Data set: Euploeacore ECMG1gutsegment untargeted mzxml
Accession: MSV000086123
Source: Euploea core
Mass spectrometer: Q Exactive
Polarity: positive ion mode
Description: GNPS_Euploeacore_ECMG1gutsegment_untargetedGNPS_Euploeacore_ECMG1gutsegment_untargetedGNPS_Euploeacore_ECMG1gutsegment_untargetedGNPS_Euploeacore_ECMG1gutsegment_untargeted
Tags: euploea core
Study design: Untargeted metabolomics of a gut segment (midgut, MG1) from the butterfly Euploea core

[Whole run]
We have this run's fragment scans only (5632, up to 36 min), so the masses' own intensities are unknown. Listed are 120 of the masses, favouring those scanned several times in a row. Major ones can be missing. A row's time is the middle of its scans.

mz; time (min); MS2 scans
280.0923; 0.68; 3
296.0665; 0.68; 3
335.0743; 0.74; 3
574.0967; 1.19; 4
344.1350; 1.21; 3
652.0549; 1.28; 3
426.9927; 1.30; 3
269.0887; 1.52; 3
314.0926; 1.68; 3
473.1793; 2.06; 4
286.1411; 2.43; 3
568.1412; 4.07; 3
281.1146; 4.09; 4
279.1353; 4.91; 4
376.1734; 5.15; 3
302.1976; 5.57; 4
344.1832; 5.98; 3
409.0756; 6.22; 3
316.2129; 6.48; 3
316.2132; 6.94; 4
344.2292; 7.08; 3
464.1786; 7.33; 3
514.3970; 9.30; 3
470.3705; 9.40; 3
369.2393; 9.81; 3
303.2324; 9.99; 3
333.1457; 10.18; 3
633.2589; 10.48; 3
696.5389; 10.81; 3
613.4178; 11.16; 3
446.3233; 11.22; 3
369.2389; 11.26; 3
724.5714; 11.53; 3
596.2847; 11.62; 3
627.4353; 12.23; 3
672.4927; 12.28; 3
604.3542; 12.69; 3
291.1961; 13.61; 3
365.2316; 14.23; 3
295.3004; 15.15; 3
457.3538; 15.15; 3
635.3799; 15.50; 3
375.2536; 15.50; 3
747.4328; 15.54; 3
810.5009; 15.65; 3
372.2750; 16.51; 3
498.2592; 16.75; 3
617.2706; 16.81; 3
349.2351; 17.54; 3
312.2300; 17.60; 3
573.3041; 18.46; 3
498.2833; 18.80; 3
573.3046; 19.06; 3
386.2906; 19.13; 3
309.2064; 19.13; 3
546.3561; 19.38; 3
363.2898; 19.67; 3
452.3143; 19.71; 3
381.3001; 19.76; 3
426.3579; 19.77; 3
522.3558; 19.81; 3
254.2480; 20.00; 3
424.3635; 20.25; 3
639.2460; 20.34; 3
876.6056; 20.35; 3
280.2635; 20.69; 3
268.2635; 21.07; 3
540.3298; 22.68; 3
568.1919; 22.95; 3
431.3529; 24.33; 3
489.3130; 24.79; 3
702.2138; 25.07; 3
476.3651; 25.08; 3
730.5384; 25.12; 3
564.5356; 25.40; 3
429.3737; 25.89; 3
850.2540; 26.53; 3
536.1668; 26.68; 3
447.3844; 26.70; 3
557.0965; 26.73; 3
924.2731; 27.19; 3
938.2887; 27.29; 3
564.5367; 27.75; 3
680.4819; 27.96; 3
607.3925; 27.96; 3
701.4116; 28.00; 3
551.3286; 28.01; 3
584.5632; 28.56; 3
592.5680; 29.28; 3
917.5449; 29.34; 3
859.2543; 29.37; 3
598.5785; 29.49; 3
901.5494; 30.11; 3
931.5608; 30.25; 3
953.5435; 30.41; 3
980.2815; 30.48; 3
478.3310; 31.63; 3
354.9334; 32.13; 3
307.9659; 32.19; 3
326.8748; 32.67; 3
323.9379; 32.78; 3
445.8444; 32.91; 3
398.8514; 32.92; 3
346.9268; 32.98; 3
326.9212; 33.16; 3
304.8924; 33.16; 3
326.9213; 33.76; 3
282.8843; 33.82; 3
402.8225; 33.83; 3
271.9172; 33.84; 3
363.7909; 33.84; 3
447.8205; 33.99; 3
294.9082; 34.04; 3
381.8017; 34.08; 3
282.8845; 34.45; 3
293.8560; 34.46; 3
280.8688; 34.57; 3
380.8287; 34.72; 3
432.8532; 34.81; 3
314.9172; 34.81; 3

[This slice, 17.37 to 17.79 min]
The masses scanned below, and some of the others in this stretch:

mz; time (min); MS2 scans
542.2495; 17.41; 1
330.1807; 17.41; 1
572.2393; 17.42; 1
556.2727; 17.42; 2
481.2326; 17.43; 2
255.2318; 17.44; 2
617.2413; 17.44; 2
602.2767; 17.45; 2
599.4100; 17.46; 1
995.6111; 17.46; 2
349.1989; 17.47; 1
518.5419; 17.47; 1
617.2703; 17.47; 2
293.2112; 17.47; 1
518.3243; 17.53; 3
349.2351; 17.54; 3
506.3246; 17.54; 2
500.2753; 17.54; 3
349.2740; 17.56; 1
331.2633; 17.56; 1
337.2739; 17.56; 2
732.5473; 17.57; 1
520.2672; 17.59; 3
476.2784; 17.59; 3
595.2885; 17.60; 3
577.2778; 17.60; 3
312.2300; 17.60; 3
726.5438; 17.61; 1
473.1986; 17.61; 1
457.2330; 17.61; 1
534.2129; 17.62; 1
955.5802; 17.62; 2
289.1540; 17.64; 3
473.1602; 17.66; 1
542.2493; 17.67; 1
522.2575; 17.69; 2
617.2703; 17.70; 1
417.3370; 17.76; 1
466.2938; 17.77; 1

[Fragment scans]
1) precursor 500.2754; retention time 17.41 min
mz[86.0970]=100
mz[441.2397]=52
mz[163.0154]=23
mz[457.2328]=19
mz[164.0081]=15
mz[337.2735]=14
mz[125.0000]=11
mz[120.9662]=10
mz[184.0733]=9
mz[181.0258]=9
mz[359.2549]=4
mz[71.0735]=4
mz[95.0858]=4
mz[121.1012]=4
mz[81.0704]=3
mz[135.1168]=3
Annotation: Likely the lipid LPE 18:2 (C23H44NO7P, [M+Na]+). This scan alone may not settle the call.
Annotated peaks: 457.2328 = C21H39NaO7P+ (C2H5N lost) | 359.2549 = C21H36NaO3+ (C2H8NO4P lost) | 164.0081 = C2H8NNaO4P+ | 95.0858 = C7H11+ | 86.0970 = C5H12N+

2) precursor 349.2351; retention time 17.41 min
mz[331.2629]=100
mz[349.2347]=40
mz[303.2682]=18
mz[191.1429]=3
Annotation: Tentative composition C19H34NaO4+. Some main peaks are unassigned, so the spectrum may be mixed.

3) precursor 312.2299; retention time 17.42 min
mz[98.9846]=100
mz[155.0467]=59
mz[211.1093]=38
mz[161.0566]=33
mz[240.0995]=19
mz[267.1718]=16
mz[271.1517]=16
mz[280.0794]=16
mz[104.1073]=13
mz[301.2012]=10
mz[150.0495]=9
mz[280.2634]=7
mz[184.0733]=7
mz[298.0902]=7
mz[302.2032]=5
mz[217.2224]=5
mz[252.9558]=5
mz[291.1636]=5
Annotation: Precursor loses C2H7N to 267.1718. Fragments with one fitting formula: 104.1073 C5H14NO+.

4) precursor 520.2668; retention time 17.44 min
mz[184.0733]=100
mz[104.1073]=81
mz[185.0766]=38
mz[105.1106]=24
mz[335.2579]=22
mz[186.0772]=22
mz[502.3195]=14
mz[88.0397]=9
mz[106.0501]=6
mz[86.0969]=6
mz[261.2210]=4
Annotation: A weak lead: LPS 18:3, C24H42NO9P, [M+H]+.
Annotated peaks: 335.2579 = C21H35O3+ (C3H8NO6P lost) | 184.0733 = C5H15NO4P+ | 106.0501 = C3H8NO3+ | 104.1073 = C5H14NO+ | 88.0397 = C3H6NO2+ | 86.0969 = C5H12N+

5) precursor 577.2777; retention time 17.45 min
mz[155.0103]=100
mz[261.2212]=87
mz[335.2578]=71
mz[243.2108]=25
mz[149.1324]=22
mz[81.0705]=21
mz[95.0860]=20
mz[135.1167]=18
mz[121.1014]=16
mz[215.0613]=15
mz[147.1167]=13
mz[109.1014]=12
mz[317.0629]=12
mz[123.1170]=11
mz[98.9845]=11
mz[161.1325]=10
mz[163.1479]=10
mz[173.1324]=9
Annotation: Tentative composition C27H46O11P+.
Annotated peaks: 335.2578 = C21H35O3+ | 317.0629 = C9H18O10P+ | 261.2212 = C18H29O+ | 243.2108 = C18H27+ | 173.1324 = C13H17+ | 163.1479 = C12H19+ | 161.1325 = C12H17+ | 155.0103 = C3H8O5P+ | 149.1324 = C11H17+ | 147.1167 = C11H15+ | 135.1167 = C10H15+ | 123.1170 = C9H15+ | 121.1014 = C9H13+ | 109.1014 = C8H13+ | 98.9845 = H4O4P+ | 95.0860 = C7H11+ | 81.0705 = C6H9+

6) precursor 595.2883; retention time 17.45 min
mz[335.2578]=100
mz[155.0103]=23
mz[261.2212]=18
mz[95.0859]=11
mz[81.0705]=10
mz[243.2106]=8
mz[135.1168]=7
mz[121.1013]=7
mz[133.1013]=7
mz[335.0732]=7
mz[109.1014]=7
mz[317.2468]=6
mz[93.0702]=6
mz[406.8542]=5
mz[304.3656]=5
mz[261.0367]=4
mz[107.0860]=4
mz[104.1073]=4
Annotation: Likely the lipid LPI 18:3 (C27H47O12P, [M+H]+).
Annotated peaks: 335.2578 = C21H35O3+ | 335.0732 = C9H20O11P+ | 317.2468 = C21H33O2+ | 261.2212 = C18H29O+ | 261.0367 = C6H14O9P+ | 243.2106 = C18H27+ | 155.0103 = C3H8O5P+ | 135.1168 = C10H15+ | 133.1013 = C10H13+ | 121.1013 = C9H13+ | 109.1014 = C8H13+ | 107.0860 = C8H11+ | 95.0859 = C7H11+ | 93.0702 = C7H9+ | 81.0705 = C6H9+

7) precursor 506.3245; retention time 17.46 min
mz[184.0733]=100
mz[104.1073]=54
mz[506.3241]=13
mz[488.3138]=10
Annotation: Fragments are those of a lysophosphatidylcholine. Mass fits LPC 17:2, C25H48NO7P, as [M+H]+.
Annotated peaks: 506.3241 = C25H49NO7P+ precursor | 488.3138 = C25H47NO6P+ (H2O lost) | 184.0733 = C5H15NO4P+ | 104.1073 = C5H14NO+

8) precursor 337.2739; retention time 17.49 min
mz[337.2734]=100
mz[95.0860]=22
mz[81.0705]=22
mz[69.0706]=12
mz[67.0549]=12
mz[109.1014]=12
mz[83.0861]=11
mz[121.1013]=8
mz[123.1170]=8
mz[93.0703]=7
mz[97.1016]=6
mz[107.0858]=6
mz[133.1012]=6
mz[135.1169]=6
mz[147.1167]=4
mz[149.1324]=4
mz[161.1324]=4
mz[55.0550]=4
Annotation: Composition C21H37O3+; not identified further. Possibly formed in the source.
Annotated peaks: 337.2734 = C21H37O3+ precursor | 161.1324 = C12H17+ (C9H20O3 lost) | 149.1324 = C11H17+ (C10H20O3 lost) | 147.1167 = C11H15+ (C10H22O3 lost) | 135.1169 = C10H15+ | 133.1012 = C10H13+ | 123.1170 = C9H15+ | 121.1013 = C9H13+ | 109.1014 = C8H13+ | 107.0858 = C8H11+ | 97.1016 = C7H13+ | 95.0860 = C7H11+ | 93.0703 = C7H9+ | 83.0861 = C6H11+ | 81.0705 = C6H9+ | 69.0706 = C5H9+ | 67.0549 = C5H7+ | 55.0550 = C4H7+

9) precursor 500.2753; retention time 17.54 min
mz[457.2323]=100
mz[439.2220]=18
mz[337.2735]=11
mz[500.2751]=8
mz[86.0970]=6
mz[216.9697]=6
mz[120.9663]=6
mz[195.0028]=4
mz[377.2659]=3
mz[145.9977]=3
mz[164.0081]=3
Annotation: A weak lead: LPE 18:2, C23H44NO7P, [M+Na]+.
Annotated peaks: 500.2751 = C23H44NNaO7P+ precursor | 457.2323 = C21H39NaO7P+ (C2H5N lost) | 439.2220 = C21H37NaO6P+ (C2H7NO lost) | 86.0970 = C5H12N+

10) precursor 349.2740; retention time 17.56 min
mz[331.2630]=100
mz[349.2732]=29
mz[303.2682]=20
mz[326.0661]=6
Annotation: Composition C22H37O3+; not identified further.
Annotated peaks: 349.2732 = C22H37O3+ precursor | 331.2630 = C22H35O2+ (H2O lost) | 303.2682 = C21H35O+ (CH2O2 lost)

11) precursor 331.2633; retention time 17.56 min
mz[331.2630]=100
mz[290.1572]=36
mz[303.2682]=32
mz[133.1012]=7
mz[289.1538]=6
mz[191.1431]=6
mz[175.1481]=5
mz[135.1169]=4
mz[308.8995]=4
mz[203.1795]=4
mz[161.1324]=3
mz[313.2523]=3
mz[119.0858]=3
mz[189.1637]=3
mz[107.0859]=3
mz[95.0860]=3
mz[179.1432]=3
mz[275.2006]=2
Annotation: Composition C22H35O2+; not identified further.
Annotated peaks: 331.2630 = C22H35O2+ precursor | 313.2523 = C22H33O+ (H2O lost) | 303.2682 = C21H35O+ (CO lost) | 275.2006 = C18H27O2+ (C4H8 lost) | 203.1795 = C15H23+ (C7H12O2 lost) | 191.1431 = C13H19O+ (C9H16O lost) | 189.1637 = C14H21+ (C8H14O2 lost) | 179.1432 = C12H19O+ (C10H16O lost) | 175.1481 = C13H19+ (C9H16O2 lost) | 161.1324 = C12H17+ (C10H18O2 lost) | 135.1169 = C10H15+ (C12H20O2 lost) | 133.1012 = C10H13+ (C12H22O2 lost) | 119.0858 = C9H11+ | 107.0859 = C8H11+ | 95.0860 = C7H11+

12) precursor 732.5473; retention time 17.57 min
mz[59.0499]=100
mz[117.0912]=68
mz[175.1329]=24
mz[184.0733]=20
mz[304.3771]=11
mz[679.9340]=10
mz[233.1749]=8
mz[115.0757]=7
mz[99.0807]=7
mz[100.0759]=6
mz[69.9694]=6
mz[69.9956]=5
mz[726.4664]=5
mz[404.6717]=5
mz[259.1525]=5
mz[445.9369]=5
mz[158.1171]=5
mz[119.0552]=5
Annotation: Likely PPG (12), CC(O)COC(C)COC(C)COC(C)COC(C)COC(C)COC(C)COC(C)COC(C)COC(C)COC(C)COC(C)CO (C36H74O13, [M+NH4]+).
Chance of each structure for C36H74O13 [M+NH4]+: PPG (12), CC(O)COC(C)COC(C)COC(C)COC(C)COC(C)COC(C)COC(C)COC(C)COC(C)COC(C)COC(C)CO 89% | not listed 11%
Annotated peaks: 233.1749 = C12H25O4+ | 175.1329 = C9H19O3+ | 158.1171 = C8H16NO2+ | 117.0912 = C6H13O2+ | 115.0757 = C6H11O2+ | 99.0807 = C6H11O+ | 59.0499 = C3H7O+

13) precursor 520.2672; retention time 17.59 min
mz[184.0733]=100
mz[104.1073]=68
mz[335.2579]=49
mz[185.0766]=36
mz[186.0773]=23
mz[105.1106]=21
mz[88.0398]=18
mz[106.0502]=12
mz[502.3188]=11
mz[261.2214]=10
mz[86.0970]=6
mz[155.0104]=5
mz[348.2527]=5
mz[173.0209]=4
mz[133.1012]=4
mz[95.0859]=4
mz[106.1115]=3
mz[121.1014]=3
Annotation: A weak lead: LPS 18:3, C24H42NO9P, [M+H]+.
Annotated peaks: 348.2527 = C21H34NO3+ (C3H9O6P lost) | 335.2579 = C21H35O3+ (C3H8NO6P lost) | 261.2214 = C18H29O+ | 184.0733 = C5H15NO4P+ | 173.0209 = C3H10O6P+ | 155.0104 = C3H8O5P+ | 106.0502 = C3H8NO3+ | 104.1073 = C5H14NO+ | 88.0398 = C3H6NO2+ | 86.0970 = C5H12N+

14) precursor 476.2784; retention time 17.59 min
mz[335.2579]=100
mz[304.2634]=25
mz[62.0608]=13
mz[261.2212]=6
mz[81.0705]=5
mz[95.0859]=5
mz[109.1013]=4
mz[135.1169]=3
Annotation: [M+H]+ of LPE 18:3, C23H42NO7P (rule-based lipid annotation). The chain is known only by its carbons and double bonds.
Annotated peaks: 335.2579 = C21H35O3+ (C2H8NO4P lost) | 304.2634 = C20H34NO+ (C3H9O6P lost) | 261.2212 = C18H29O+ | 109.1013 = C8H13+ | 95.0859 = C7H11+ | 81.0705 = C6H9+ | 62.0608 = C2H8NO+

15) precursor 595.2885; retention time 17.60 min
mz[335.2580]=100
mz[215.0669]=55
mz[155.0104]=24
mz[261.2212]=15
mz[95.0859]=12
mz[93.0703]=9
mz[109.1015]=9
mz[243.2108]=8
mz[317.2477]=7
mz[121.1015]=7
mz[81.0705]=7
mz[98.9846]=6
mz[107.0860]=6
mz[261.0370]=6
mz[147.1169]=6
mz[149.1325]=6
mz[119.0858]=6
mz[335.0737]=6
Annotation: Likely the lipid LPI 18:3 (C27H47O12P, [M+H]+).
Annotated peaks: 335.2580 = C21H35O3+ | 335.0737 = C9H20O11P+ | 317.2477 = C21H33O2+ | 261.2212 = C18H29O+ | 261.0370 = C6H14O9P+ | 243.2108 = C18H27+ | 155.0104 = C3H8O5P+ | 149.1325 = C11H17+ | 147.1169 = C11H15+ | 121.1015 = C9H13+ | 119.0858 = C9H11+ | 109.1015 = C8H13+ | 107.0860 = C8H11+ | 98.9846 = H4O4P+ | 95.0859 = C7H11+ | 93.0703 = C7H9+ | 81.0705 = C6H9+

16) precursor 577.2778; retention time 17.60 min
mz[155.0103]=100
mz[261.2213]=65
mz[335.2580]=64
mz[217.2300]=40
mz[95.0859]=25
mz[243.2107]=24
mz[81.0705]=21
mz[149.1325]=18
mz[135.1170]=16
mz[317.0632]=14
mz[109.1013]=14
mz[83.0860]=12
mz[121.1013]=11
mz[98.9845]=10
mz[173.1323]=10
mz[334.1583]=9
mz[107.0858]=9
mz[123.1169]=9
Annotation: Tentative composition C27H46O11P+.
Annotated peaks: 335.2580 = C21H35O3+ | 317.0632 = C9H18O10P+ | 261.2213 = C18H29O+ | 243.2107 = C18H27+ | 173.1323 = C13H17+ | 155.0103 = C3H8O5P+ | 149.1325 = C11H17+ | 135.1170 = C10H15+ | 123.1169 = C9H15+ | 121.1013 = C9H13+ | 109.1013 = C8H13+ | 107.0858 = C8H11+ | 98.9845 = H4O4P+ | 95.0859 = C7H11+ | 83.0860 = C6H11+ | 81.0705 = C6H9+

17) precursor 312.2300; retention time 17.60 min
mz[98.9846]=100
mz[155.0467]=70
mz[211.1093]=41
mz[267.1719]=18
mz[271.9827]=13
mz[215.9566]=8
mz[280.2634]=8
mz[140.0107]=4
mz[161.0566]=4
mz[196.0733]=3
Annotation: Tentative composition C14H35NO4P+.
Chance of each structure for C14H31O4P [M+NH4]+: dibutyl hexyl phosphate, CCCCCCOP(=O)(OCCCC)OCCCC 11% | butyl ethyl octyl phosphate, CCCCCCCCOP(=O)(OCC)OCCCC 4% | not listed 85%
Annotated peaks: 267.1719 = C12H28O4P+ (C2H7N lost) | 211.1093 = C8H20O4P+ (C6H15N lost) | 155.0467 = C4H12O4P+ (C10H23N lost) | 98.9846 = H4O4P+

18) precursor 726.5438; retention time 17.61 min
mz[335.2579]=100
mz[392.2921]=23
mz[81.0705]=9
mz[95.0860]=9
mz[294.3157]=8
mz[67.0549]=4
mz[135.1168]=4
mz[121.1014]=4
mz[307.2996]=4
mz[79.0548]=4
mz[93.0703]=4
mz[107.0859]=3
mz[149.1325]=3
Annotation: Composition C41H77NO7P+; not identified further.
Annotated peaks: 392.2921 = C20H43NO4P+ | 335.2579 = C21H35O3+ | 294.3157 = C20H40N+ | 135.1168 = C10H15+ | 121.1014 = C9H13+ | 95.0860 = C7H11+ | 81.0705 = C6H9+ | 67.0549 = C5H7+

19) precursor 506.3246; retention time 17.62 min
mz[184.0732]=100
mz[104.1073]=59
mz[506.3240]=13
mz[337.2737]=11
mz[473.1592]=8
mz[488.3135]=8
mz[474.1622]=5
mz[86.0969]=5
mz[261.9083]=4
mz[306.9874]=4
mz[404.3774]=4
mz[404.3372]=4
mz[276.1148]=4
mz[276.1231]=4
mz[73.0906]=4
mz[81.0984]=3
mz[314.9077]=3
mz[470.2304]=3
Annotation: lysophosphatidylcholine; LPC 17:2; C25H48NO7P; [M+H]+.
Annotated peaks: 506.3240 = C25H49NO7P+ precursor | 488.3135 = C25H47NO6P+ (H2O lost) | 337.2737 = C21H37O3+ (C4H12NO4P lost) | 184.0732 = C5H15NO4P+ | 104.1073 = C5H14NO+ | 86.0969 = C5H12N+

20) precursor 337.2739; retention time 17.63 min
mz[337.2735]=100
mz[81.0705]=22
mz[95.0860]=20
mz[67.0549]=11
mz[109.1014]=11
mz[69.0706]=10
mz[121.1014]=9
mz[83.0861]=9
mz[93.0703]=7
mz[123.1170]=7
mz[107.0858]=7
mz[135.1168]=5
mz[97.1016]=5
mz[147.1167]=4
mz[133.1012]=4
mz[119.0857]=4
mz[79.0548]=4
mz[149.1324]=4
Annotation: Composition C21H37O3+; not identified further. Possibly formed in the source.
Annotated peaks: 337.2735 = C21H37O3+ precursor | 149.1324 = C11H17+ (C10H20O3 lost) | 147.1167 = C11H15+ (C10H22O3 lost) | 135.1168 = C10H15+ | 133.1012 = C10H13+ | 123.1170 = C9H15+ | 121.1014 = C9H13+ | 119.0857 = C9H11+ | 109.1014 = C8H13+ | 107.0858 = C8H11+ | 97.1016 = C7H13+ | 95.0860 = C7H11+ | 93.0703 = C7H9+ | 83.0861 = C6H11+ | 81.0705 = C6H9+ | 79.0548 = C6H7+ | 69.0706 = C5H9+ | 67.0549 = C5H7+

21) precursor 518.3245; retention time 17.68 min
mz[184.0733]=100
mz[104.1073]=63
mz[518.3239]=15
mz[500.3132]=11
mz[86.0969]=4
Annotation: Fragments are those of a lysophosphatidylcholine. Mass fits LPC 18:3, C26H48NO7P, as [M+H]+.
Annotated peaks: 518.3239 = C26H49NO7P+ precursor | 500.3132 = C26H47NO6P+ (H2O lost) | 184.0733 = C5H15NO4P+ | 104.1073 = C5H14NO+ | 86.0969 = C5H12N+

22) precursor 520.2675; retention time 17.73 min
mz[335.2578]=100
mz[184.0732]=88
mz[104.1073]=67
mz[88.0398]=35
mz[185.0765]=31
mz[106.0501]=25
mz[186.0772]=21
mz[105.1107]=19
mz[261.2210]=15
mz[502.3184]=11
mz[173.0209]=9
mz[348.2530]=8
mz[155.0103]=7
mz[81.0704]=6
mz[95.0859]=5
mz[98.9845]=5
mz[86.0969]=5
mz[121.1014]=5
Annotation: A weak lead: LPS 18:3, C24H42NO9P, [M+H]+.
Annotated peaks: 348.2530 = C21H34NO3+ (C3H9O6P lost) | 335.2578 = C21H35O3+ (C3H8NO6P lost) | 261.2210 = C18H29O+ | 184.0732 = C5H15NO4P+ | 173.0209 = C3H10O6P+ | 155.0103 = C3H8O5P+ | 121.1014 = C9H13+ | 106.0501 = C3H8NO3+ | 104.1073 = C5H14NO+ | 98.9845 = H4O4P+ | 95.0859 = C7H11+ | 88.0398 = C3H6NO2+ | 86.0969 = C5H12N+ | 81.0704 = C6H9+

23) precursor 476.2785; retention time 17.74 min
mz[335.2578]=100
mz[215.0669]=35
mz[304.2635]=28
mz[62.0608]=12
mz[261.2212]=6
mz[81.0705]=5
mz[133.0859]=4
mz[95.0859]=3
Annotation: Fragments are those of a lysophosphatidylethanolamine. Mass fits LPE 18:3, C23H42NO7P, as [M+H]+.
Annotated peaks: 335.2578 = C21H35O3+ (C2H8NO4P lost) | 304.2635 = C20H34NO+ (C3H9O6P lost) | 261.2212 = C18H29O+ | 81.0705 = C6H9+ | 62.0608 = C2H8NO+

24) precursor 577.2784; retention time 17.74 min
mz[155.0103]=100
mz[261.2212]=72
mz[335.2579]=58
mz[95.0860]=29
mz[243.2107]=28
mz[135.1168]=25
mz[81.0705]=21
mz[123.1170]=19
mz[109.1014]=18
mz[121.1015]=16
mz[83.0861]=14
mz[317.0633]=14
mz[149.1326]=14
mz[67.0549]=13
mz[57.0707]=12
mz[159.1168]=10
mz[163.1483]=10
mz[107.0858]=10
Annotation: Tentative composition C27H46O11P+.
Annotated peaks: 335.2579 = C21H35O3+ | 317.0633 = C9H18O10P+ | 261.2212 = C18H29O+ | 243.2107 = C18H27+ | 163.1483 = C12H19+ | 159.1168 = C12H15+ | 155.0103 = C3H8O5P+ | 149.1326 = C11H17+ | 135.1168 = C10H15+ | 123.1170 = C9H15+ | 121.1015 = C9H13+ | 109.1014 = C8H13+ | 107.0858 = C8H11+ | 95.0860 = C7H11+ | 83.0861 = C6H11+ | 81.0705 = C6H9+ | 67.0549 = C5H7+ | 57.0707 = C4H9+

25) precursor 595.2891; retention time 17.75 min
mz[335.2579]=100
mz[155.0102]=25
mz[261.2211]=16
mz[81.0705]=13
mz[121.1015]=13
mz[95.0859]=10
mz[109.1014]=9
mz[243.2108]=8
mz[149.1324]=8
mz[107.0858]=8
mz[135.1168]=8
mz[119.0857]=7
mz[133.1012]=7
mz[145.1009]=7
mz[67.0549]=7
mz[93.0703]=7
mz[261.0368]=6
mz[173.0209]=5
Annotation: Likely the lipid LPI 18:3 (C27H47O12P, [M+H]+).
Annotated peaks: 335.2579 = C21H35O3+ | 261.2211 = C18H29O+ | 261.0368 = C6H14O9P+ | 243.2108 = C18H27+ | 173.0209 = C3H10O6P+ | 155.0102 = C3H8O5P+ | 149.1324 = C11H17+ | 145.1009 = C11H13+ | 135.1168 = C10H15+ | 133.1012 = C10H13+ | 121.1015 = C9H13+ | 119.0857 = C9H11+ | 109.1014 = C8H13+ | 107.0858 = C8H11+ | 95.0859 = C7H11+ | 93.0703 = C7H9+ | 81.0705 = C6H9+ | 67.0549 = C5H7+

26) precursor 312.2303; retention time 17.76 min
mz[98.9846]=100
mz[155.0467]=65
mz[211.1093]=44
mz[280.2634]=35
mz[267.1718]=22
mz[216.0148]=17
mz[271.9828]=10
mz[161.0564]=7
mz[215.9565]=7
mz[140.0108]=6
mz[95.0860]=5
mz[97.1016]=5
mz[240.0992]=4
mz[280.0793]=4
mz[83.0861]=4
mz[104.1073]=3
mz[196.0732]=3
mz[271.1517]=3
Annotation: Tentative composition C14H35NO4P+. Likely class: Organic phosphoric acids and derivatives.
Chance of each structure for C14H31O4P [M+NH4]+: dibutyl hexyl phosphate, CCCCCCOP(=O)(OCCCC)OCCCC 11% | butyl ethyl octyl phosphate, CCCCCCCCOP(=O)(OCC)OCCCC 4% | not listed 85%
Annotated peaks: 267.1718 = C12H28O4P+ (C2H7N lost) | 211.1093 = C8H20O4P+ (C6H15N lost) | 155.0467 = C4H12O4P+ (C10H23N lost) | 98.9846 = H4O4P+ | 97.1016 = C7H13+ | 95.0860 = C7H11+

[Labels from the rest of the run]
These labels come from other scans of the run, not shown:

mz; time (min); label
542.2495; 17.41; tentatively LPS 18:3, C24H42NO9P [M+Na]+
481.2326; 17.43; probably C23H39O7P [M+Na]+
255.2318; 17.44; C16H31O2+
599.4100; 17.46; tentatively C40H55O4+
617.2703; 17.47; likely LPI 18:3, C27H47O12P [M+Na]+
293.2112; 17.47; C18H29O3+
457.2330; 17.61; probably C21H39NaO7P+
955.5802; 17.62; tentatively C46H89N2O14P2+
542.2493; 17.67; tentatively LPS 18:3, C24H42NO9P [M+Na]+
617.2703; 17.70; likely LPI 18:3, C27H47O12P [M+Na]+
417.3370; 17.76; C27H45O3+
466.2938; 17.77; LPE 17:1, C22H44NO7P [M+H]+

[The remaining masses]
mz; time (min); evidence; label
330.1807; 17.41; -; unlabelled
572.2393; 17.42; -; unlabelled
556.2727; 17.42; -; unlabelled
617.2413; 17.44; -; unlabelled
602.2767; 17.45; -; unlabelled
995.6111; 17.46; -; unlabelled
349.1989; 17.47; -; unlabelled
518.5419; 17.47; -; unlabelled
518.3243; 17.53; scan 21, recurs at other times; LPC 18:3, C26H48NO7P [M+H]+ (perhaps background, or a peak's tail)
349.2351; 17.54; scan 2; tentatively C19H34NaO4+ (the spectrum may be mixed)
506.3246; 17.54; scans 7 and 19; LPC 17:2, C25H48NO7P [M+H]+
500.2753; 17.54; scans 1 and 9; likely LPE 18:2, C23H44NO7P [M+Na]+
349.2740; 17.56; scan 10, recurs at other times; C22H37O3+ (perhaps background, or a peak's tail)
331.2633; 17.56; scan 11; C22H35O2+
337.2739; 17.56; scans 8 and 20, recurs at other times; C21H37O3+ (perhaps background, or a peak's tail)
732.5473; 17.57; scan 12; likely PPG (12), C36H74O13 [M+NH4]+, usually a lab contaminant
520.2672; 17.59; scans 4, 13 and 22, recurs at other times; tentatively LPS 18:3, C24H42NO9P [M+H]+ (perhaps background, or a peak's tail)
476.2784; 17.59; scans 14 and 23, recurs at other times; LPE 18:3, C23H42NO7P [M+H]+ (perhaps background, or a peak's tail)
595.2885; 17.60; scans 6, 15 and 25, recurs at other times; likely LPI 18:3, C27H47O12P [M+H]+ (perhaps background, or a peak's tail)
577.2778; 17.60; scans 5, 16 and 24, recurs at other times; tentatively C27H46O11P+ (perhaps background, or a peak's tail)
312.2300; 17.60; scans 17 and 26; tentatively C14H35NO4P+
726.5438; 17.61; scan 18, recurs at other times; C41H77NO7P+ (perhaps background, or a peak's tail)
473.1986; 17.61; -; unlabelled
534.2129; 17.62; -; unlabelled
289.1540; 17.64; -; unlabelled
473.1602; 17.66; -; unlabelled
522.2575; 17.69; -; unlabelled